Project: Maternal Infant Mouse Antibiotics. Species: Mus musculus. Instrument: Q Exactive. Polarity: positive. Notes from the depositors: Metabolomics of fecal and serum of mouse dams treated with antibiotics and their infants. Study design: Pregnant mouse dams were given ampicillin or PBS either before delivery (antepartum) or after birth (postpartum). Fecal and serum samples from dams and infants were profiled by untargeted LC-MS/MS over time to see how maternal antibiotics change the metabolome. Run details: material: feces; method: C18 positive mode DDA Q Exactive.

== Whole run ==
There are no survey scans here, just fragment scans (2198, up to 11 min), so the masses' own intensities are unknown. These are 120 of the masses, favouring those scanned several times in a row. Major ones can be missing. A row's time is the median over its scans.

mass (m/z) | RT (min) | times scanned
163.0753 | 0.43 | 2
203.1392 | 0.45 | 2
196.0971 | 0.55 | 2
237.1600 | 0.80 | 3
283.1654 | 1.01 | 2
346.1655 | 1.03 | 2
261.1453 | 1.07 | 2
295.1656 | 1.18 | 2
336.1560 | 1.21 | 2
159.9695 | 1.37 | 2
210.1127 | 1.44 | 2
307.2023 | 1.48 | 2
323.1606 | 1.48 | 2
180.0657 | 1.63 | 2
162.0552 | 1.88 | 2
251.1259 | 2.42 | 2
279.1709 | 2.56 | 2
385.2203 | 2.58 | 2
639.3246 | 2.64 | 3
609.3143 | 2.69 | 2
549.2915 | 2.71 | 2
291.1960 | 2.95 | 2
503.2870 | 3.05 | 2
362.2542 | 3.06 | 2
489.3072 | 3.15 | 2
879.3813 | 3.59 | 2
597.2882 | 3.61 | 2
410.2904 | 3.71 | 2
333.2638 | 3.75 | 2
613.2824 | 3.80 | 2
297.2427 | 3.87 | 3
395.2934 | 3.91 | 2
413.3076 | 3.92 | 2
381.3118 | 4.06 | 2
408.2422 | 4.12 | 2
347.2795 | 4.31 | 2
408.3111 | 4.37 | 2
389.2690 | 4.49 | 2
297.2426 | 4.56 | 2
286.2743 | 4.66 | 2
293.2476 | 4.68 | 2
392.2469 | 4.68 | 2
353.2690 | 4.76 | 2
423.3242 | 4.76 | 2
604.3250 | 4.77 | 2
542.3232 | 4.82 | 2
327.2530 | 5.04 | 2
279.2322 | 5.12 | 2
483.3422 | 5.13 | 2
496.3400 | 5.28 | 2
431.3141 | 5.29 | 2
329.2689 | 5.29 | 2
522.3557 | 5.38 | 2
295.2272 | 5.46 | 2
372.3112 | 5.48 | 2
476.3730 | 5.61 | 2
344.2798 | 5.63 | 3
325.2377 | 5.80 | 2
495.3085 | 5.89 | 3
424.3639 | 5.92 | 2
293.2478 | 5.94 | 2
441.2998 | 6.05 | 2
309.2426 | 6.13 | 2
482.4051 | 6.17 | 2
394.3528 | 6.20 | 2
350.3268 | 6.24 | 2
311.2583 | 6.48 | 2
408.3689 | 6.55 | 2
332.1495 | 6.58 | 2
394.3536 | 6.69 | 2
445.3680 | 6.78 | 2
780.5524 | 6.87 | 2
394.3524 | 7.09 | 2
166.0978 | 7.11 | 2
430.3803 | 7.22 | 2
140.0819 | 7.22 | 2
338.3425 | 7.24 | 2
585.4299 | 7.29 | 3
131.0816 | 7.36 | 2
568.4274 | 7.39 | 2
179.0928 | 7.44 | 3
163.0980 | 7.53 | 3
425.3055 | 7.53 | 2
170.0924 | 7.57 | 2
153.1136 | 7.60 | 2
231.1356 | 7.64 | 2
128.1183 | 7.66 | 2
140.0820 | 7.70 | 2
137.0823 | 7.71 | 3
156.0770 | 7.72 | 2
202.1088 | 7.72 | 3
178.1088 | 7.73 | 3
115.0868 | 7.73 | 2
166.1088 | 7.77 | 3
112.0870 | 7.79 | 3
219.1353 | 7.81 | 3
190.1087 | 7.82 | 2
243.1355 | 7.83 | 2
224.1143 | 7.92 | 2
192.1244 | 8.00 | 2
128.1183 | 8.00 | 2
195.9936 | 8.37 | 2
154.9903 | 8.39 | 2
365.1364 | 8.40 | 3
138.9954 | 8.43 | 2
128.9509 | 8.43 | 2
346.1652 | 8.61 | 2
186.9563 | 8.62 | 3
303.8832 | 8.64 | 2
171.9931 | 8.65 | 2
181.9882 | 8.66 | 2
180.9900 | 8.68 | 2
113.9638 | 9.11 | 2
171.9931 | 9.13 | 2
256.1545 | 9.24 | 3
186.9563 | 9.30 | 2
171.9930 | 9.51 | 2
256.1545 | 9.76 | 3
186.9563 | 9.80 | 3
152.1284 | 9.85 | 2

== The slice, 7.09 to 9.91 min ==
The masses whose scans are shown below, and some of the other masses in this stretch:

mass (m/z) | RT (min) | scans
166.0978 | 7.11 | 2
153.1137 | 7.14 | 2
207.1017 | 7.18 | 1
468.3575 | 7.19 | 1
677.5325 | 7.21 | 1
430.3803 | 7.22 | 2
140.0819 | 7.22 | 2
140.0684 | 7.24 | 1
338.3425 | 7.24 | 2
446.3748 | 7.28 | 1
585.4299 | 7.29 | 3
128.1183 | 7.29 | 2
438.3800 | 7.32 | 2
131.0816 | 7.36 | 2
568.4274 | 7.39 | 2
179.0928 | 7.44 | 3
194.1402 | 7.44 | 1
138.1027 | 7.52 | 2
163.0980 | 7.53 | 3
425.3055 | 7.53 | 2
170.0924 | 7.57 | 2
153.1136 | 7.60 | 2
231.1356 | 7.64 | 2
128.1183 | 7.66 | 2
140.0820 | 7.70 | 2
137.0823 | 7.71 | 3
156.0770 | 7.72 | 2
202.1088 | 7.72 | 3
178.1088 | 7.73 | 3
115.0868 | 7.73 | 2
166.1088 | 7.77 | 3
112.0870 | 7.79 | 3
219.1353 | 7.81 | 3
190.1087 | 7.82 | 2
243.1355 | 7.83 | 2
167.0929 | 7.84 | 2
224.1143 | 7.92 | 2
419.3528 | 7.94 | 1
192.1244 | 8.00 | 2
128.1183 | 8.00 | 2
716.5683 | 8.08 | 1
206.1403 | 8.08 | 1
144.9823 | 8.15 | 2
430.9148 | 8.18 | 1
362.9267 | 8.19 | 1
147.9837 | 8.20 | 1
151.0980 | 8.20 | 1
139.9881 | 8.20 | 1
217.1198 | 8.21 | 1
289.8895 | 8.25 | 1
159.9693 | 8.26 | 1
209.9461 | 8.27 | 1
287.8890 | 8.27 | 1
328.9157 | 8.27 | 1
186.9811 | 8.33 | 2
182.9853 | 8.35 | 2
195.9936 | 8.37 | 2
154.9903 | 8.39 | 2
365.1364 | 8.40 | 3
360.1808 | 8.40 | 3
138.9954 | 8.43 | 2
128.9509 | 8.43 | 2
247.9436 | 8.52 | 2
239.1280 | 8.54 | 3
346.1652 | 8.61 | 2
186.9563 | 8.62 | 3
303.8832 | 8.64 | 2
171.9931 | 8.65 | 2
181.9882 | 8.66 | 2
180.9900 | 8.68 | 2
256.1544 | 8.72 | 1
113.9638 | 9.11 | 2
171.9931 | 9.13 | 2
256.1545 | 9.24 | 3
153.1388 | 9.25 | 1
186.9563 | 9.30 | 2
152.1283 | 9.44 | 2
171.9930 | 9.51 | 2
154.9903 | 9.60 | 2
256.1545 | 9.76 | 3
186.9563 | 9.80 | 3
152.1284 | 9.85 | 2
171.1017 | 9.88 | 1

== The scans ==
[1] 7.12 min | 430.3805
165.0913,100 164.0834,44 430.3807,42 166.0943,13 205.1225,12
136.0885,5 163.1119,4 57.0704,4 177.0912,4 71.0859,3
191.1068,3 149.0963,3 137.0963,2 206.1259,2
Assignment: By mass alone: 165.0913 C10H13O2+. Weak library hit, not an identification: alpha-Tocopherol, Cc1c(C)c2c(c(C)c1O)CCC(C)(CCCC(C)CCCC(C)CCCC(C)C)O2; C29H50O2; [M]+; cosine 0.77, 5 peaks.

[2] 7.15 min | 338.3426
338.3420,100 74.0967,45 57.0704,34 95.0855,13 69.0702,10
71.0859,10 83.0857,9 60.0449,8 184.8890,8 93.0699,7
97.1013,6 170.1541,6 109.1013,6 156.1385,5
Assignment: Ion C22H44NO+, likely [M+H]+ of C22H43NO; structure open.
Peak assignments:
- m/z 338.3420 precursor
- m/z 170.1541 C10H20NO+ (loss of C12H24)
- m/z 156.1385 C9H18NO+ (loss of C13H26)
- m/z 109.1013 C8H13+
- m/z 97.1013 C7H13+
- m/z 95.0855 C7H11+
- m/z 93.0699 C7H9+
- m/z 83.0857 C6H11+
- m/z 74.0967 C4H12N+
- m/z 71.0859 C5H11+
- m/z 69.0702 C5H9+
- m/z 60.0449 C2H6NO+
- m/z 57.0704 C4H9+

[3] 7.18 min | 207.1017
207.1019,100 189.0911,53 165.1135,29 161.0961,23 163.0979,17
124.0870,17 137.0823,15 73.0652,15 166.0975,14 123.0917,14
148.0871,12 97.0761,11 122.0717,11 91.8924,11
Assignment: Losses from the precursor: H2O to 189.0911, CH2O2 to 161.0961. By mass alone: 166.0975 C8H12N3O+, 148.0871 C8H10N3+, 97.0761 C5H9N2+, 73.0652 C4H9O+.

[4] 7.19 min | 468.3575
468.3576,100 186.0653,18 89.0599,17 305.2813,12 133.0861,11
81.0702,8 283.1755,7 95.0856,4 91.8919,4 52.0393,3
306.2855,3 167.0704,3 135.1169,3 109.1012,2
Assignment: By mass alone: 135.1169 C10H15+, 133.0861 C6H13O3+, 109.1012 C8H13+, 95.0856 C7H11+, 89.0599 C4H9O2+, 81.0702 C6H9+. Commonly read as 133.0861 (polyethylene glycol unit), 89.0599 (polyethylene glycol unit), though other structures fit.

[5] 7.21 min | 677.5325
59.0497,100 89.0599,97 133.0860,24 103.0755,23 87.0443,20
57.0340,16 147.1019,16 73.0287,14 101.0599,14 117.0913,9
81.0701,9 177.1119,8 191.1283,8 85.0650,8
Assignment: Tentative composition C39H74NaO7+.
Peak assignments:
- m/z 191.1283 C9H19O4+
- m/z 147.1019 C7H15O3+
- m/z 117.0913 C6H13O2+
- m/z 103.0755 C5H11O2+
- m/z 101.0599 C5H9O2+
- m/z 87.0443 C4H7O2+
- m/z 85.0650 C5H9O+
- m/z 81.0701 C6H9+
- m/z 73.0287 C3H5O2+
- m/z 59.0497 C3H7O+
- m/z 57.0340 C3H5O+

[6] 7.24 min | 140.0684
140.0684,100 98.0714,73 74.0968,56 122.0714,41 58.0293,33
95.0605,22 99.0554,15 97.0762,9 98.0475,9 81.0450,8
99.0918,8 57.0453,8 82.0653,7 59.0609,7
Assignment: The ion is C5H11NNaO2+. This ion alone may not settle the call.

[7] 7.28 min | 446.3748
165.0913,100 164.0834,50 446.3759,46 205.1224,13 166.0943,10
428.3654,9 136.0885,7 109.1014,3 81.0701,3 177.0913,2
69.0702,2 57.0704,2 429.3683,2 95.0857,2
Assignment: Best formula C27H47N3O2 as [M+H]+; not identified further.
Peak assignments:
- m/z 446.3759 precursor
- m/z 428.3654 C27H46N3O+ (loss of H2O)
- m/z 205.1224 C13H17O2+
- m/z 165.0913 C10H13O2+
- m/z 164.0834 C10H12O2+•

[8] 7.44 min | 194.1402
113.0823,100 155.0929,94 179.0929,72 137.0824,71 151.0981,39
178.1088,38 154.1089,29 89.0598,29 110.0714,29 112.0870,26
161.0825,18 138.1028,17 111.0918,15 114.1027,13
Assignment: The ion is C9H16N5+. This ion alone may not settle the call.
Peak assignments:
- m/z 178.1088 C8H12N5+ (loss of CH4)
- m/z 154.1089 C6H12N5+ (loss of C3H4)
- m/z 151.0981 C7H11N4+ (loss of C2H5N)
- m/z 138.1028 C7H12N3+ (loss of C2H4N2)
- m/z 137.0824 C6H9N4+ (loss of C3H7N)
- m/z 114.1027 C5H12N3+ (loss of C4H4N2)
- m/z 113.0823 C4H9N4+ (loss of C5H7N)
- m/z 112.0870 C5H10N3+ (loss of C4H6N2)
- m/z 111.0918 C6H11N2+ (loss of C3H5N3)
- m/z 110.0714 C5H8N3+ (loss of C4H8N2)

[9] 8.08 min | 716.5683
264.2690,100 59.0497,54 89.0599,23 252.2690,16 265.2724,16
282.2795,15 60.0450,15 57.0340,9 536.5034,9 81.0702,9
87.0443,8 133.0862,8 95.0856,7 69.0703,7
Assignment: Ion C40H78NO9+, likely [M+H]+ of C40H77NO9; structure open.
Peak assignments:
- m/z 536.5034 C34H66NO3+ (loss of C6H12O6)
- m/z 282.2795 C18H36NO+
- m/z 264.2690 C18H34N+
- m/z 252.2690 C17H34N+
- m/z 95.0856 C7H11+
- m/z 87.0443 C4H7O2+
- m/z 81.0702 C6H9+
- m/z 69.0703 C5H9+
- m/z 60.0450 C2H6NO+
- m/z 59.0497 C3H7O+
- m/z 57.0340 C3H5O+

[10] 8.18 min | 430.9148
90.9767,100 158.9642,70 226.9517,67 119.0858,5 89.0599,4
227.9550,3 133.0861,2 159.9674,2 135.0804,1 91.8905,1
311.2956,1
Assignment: Reads as salt cluster ion.

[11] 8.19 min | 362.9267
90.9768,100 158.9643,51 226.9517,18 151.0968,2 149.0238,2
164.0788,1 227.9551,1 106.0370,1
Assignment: Reads as salt cluster ion.

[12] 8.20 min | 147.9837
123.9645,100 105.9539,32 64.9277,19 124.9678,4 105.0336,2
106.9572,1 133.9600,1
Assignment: Reads as inorganic or metal-containing ion.

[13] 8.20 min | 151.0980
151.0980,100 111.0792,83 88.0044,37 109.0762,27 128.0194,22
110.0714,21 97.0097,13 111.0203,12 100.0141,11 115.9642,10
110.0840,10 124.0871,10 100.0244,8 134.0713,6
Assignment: The ion is C7H11N4+. This scan alone may not settle the call.
Peak assignments:
- m/z 151.0980 precursor
- m/z 134.0713 C7H8N3+ (loss of NH3)
- m/z 124.0871 C6H10N3+ (loss of HCN)
- m/z 110.0714 C5H8N3+ (loss of C2H3N)
- m/z 109.0762 C6H9N2+ (loss of CH2N2)

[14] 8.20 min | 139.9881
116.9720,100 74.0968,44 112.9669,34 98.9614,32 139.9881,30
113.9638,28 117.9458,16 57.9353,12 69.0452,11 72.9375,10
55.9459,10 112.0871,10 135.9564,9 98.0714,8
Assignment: Reads as inorganic or metal-containing ion.

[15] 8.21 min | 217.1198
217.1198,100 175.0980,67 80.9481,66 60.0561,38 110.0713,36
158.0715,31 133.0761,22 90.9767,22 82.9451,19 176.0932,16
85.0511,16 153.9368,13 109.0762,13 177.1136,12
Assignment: Ion C10H13N6+, likely [M+H]+ of C10H12N6; structure open. This scan alone may not settle the call.
Peak assignments:
- m/z 217.1198 precursor
- m/z 176.0932 C8H10N5+ (loss of C2H3N)
- m/z 175.0980 C9H11N4+ (loss of CH2N2)
- m/z 158.0715 C9H8N3+ (loss of CH5N3)
- m/z 133.0761 C8H9N2+ (loss of C2H4N4)
- m/z 110.0713 C5H8N3+ (loss of C5H5N3)
- m/z 109.0762 C6H9N2+ (loss of C4H4N4)

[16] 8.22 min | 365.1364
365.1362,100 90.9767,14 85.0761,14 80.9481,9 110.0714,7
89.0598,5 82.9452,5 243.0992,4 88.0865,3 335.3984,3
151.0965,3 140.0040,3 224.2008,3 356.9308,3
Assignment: Tentative composition C20H22NaO5+. This ion alone may not settle the call.

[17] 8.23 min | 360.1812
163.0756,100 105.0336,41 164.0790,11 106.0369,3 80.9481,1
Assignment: Tentatively Di(propylene glycol) dibenzoate, CC(COCC(C)OC(=O)c1ccccc1)OC(=O)c1ccccc1 (C20H22O5, [M+NH4]+).
Chance of each structure for C20H22O5 [M+NH4]+:
- Di(propylene glycol) dibenzoate, CC(COCC(C)OC(=O)c1ccccc1)OC(=O)c1ccccc1: 0.63
- 2-(2-benzoyloxypropoxy)propyl benzoate, CC(COC(=O)c1ccccc1)OCC(C)OC(=O)c1ccccc1: 0.14
- 2-(1-benzoyloxypropan-2-yloxy)propyl benzoate, CC(COC(=O)c1ccccc1)OC(C)COC(=O)c1ccccc1: 0.06
- 3-(3-benzoyloxypropoxy)propyl benzoate, O=C(OCCCOCCCOC(=O)c1ccccc1)c1ccccc1: 0.04
- something else: 0.13
Peak assignments:
- m/z 163.0756 C10H11O2+ (loss of C10H15NO3)
- m/z 105.0336 C7H5O+

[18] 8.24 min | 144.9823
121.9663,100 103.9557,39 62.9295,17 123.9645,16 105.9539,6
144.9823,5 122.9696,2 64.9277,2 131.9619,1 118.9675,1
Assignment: Reads as inorganic or metal-containing ion.

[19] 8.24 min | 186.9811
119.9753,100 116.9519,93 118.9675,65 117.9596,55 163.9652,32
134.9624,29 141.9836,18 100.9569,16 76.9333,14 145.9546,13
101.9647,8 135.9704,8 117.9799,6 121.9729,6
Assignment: Reads as inorganic or metal-containing ion.

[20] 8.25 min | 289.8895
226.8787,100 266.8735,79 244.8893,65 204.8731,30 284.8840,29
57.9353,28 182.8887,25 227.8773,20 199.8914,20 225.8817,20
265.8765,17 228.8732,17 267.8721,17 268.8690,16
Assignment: Reads as inorganic or metal-containing ion.

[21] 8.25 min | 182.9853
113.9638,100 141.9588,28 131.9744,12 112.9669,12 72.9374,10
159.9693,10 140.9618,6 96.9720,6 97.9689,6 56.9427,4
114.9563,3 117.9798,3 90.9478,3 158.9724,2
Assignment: Reads as inorganic or metal-containing ion.

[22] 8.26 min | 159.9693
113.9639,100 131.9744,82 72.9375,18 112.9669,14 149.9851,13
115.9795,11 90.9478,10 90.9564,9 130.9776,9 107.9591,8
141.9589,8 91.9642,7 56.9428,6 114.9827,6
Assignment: Reads as inorganic or metal-containing ion.

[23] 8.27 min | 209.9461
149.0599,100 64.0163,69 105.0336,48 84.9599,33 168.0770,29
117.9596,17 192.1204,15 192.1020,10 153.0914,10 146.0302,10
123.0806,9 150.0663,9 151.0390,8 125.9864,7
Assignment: Unknown.

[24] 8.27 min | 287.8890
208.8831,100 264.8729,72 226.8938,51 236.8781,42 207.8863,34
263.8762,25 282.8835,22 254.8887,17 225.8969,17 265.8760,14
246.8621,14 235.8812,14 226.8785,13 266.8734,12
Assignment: Reads as inorganic or metal-containing ion.

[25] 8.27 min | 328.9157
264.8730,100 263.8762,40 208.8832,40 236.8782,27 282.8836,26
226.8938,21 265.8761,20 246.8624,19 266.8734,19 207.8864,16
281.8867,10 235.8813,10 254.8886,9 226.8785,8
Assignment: Reads as inorganic or metal-containing ion.

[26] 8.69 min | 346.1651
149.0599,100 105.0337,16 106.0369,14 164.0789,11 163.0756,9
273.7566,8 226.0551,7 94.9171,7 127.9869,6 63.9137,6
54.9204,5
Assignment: Ion C19H24NO5+, likely [M+NH4]+ of C19H20O5; structure open. This scan alone may not settle the call.
Chance of each structure for C19H20O5 [M+NH4]+:
- 3-(2-benzoyloxyethoxy)propyl benzoate, O=C(OCCCOCCOC(=O)c1ccccc1)c1ccccc1: 0.10
- 2-(2-benzoyloxypropoxy)ethyl benzoate, CC(COCCOC(=O)c1ccccc1)OC(=O)c1ccccc1: 0.05
- something else: 0.85
Peak assignments:
- m/z 163.0756 C10H11O2+ (loss of C9H13NO3)
- m/z 149.0599 C9H9O2+ (loss of C10H15NO3)
- m/z 105.0337 C7H5O+

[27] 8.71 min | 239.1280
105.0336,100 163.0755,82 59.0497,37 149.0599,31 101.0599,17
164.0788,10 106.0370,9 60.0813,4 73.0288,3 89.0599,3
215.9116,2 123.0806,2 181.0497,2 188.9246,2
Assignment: Ion C13H19O4+, likely [M+H]+ of C13H18O4; structure open.
Peak assignments:
- m/z 163.0755 C10H11O2+ (loss of C3H8O2)
- m/z 149.0599 C9H9O2+ (loss of C4H10O2)
- m/z 105.0336 C7H5O+ (loss of C6H14O3)
- m/z 101.0599 C5H9O2+ (loss of C8H10O2)
- m/z 59.0497 C3H7O+ (loss of C10H12O3)

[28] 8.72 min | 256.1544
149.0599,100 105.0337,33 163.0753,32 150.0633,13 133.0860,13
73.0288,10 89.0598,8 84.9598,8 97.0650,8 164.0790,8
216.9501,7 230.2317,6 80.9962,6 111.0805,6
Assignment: Ion C13H22NO4+, likely [M+NH4]+ of C13H18O4; structure open. Some main peaks are unassigned, so the spectrum may be mixed.

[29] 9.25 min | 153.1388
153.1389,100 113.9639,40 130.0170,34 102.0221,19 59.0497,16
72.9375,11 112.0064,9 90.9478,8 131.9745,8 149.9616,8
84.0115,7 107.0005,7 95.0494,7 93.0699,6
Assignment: Tentative composition C9H17N2+. This ion alone may not settle the call. Some main peaks are unassigned, so the spectrum may be mixed.

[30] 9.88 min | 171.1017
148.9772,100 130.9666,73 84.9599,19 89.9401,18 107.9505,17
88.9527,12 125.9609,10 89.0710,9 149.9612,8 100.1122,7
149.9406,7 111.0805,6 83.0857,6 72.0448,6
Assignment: Ion C9H15O3+, likely [M+H]+ of C9H14O3; structure open. Some main peaks are unassigned, so the spectrum may be mixed.

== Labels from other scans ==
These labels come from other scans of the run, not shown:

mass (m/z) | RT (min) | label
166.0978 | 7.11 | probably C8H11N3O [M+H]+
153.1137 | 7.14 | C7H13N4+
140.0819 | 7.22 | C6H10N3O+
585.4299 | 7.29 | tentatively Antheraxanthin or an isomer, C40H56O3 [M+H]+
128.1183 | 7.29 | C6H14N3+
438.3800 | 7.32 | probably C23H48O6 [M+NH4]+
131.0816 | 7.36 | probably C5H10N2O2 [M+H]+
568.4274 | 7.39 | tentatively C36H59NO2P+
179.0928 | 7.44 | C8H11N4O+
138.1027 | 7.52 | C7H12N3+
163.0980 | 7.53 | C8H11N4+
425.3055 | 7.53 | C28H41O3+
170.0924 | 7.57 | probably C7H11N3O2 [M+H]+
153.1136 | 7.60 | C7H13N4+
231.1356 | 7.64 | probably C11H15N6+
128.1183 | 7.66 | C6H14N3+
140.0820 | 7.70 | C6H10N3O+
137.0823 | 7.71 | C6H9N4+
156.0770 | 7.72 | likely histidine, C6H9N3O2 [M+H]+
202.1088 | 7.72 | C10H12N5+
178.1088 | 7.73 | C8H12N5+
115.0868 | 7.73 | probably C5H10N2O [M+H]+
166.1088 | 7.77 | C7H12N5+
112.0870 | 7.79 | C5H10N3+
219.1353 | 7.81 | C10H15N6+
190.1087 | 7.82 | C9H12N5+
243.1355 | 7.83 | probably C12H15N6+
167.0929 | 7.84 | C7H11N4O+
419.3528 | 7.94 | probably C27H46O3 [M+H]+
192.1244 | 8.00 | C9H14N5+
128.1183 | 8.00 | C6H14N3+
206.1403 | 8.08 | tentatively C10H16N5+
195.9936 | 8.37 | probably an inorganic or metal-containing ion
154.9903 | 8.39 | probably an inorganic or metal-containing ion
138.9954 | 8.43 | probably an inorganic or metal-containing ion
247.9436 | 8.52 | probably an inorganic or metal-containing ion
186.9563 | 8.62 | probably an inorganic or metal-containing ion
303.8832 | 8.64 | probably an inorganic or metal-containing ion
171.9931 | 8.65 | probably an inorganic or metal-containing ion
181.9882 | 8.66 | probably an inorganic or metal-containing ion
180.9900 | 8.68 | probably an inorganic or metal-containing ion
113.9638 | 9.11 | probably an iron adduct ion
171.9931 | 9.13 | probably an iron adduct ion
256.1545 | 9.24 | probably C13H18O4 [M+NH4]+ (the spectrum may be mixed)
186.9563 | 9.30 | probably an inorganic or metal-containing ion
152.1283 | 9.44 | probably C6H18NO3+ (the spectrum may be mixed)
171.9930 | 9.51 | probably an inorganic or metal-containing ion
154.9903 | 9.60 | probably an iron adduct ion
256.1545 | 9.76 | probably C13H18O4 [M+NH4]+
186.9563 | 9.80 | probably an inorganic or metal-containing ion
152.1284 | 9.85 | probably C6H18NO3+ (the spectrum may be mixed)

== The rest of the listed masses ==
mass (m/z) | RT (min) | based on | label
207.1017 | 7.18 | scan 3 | unlabelled
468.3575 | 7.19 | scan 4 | unlabelled
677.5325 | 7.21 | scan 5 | tentatively C39H74NaO7+
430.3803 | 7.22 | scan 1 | unlabelled
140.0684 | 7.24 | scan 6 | probably C5H11NNaO2+
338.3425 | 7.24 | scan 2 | probably C22H43NO [M+H]+
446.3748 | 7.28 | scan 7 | probably C27H47N3O2 [M+H]+
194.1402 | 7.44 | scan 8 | probably C9H16N5+
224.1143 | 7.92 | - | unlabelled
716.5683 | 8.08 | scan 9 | probably C40H77NO9 [M+H]+
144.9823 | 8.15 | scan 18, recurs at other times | probably an inorganic or metal-containing ion (perhaps background, or a peak's tail)
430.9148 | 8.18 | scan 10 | probably a salt cluster ion
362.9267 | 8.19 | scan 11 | probably a salt cluster ion
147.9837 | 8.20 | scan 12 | probably an inorganic or metal-containing ion
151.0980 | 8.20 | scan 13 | probably C7H11N4+
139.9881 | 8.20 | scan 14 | probably an inorganic or metal-containing ion
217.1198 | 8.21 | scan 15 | probably C10H12N6 [M+H]+
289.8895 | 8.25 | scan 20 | probably an inorganic or metal-containing ion
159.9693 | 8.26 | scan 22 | probably an inorganic or metal-containing ion
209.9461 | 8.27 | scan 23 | unlabelled
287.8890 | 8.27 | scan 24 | probably an inorganic or metal-containing ion
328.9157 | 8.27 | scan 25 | probably an inorganic or metal-containing ion
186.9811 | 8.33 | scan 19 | probably an inorganic or metal-containing ion
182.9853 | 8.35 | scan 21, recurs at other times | probably an inorganic or metal-containing ion (perhaps background, or a peak's tail)
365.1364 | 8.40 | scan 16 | tentatively C20H22NaO5+
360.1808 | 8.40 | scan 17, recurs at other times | tentatively Di(propylene glycol) dibenzoate, C20H22O5 [M+NH4]+, usually a lab contaminant (perhaps background, or a peak's tail)
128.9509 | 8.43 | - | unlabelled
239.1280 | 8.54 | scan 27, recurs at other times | probably C13H18O4 [M+H]+ (perhaps background, or a peak's tail)
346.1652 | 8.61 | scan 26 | probably C19H20O5 [M+NH4]+
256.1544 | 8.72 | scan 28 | probably C13H18O4 [M+NH4]+ (the spectrum may be mixed)
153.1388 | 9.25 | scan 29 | tentatively C9H17N2+ (the spectrum may be mixed)
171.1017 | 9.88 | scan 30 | probably C9H14O3 [M+H]+ (the spectrum may be mixed)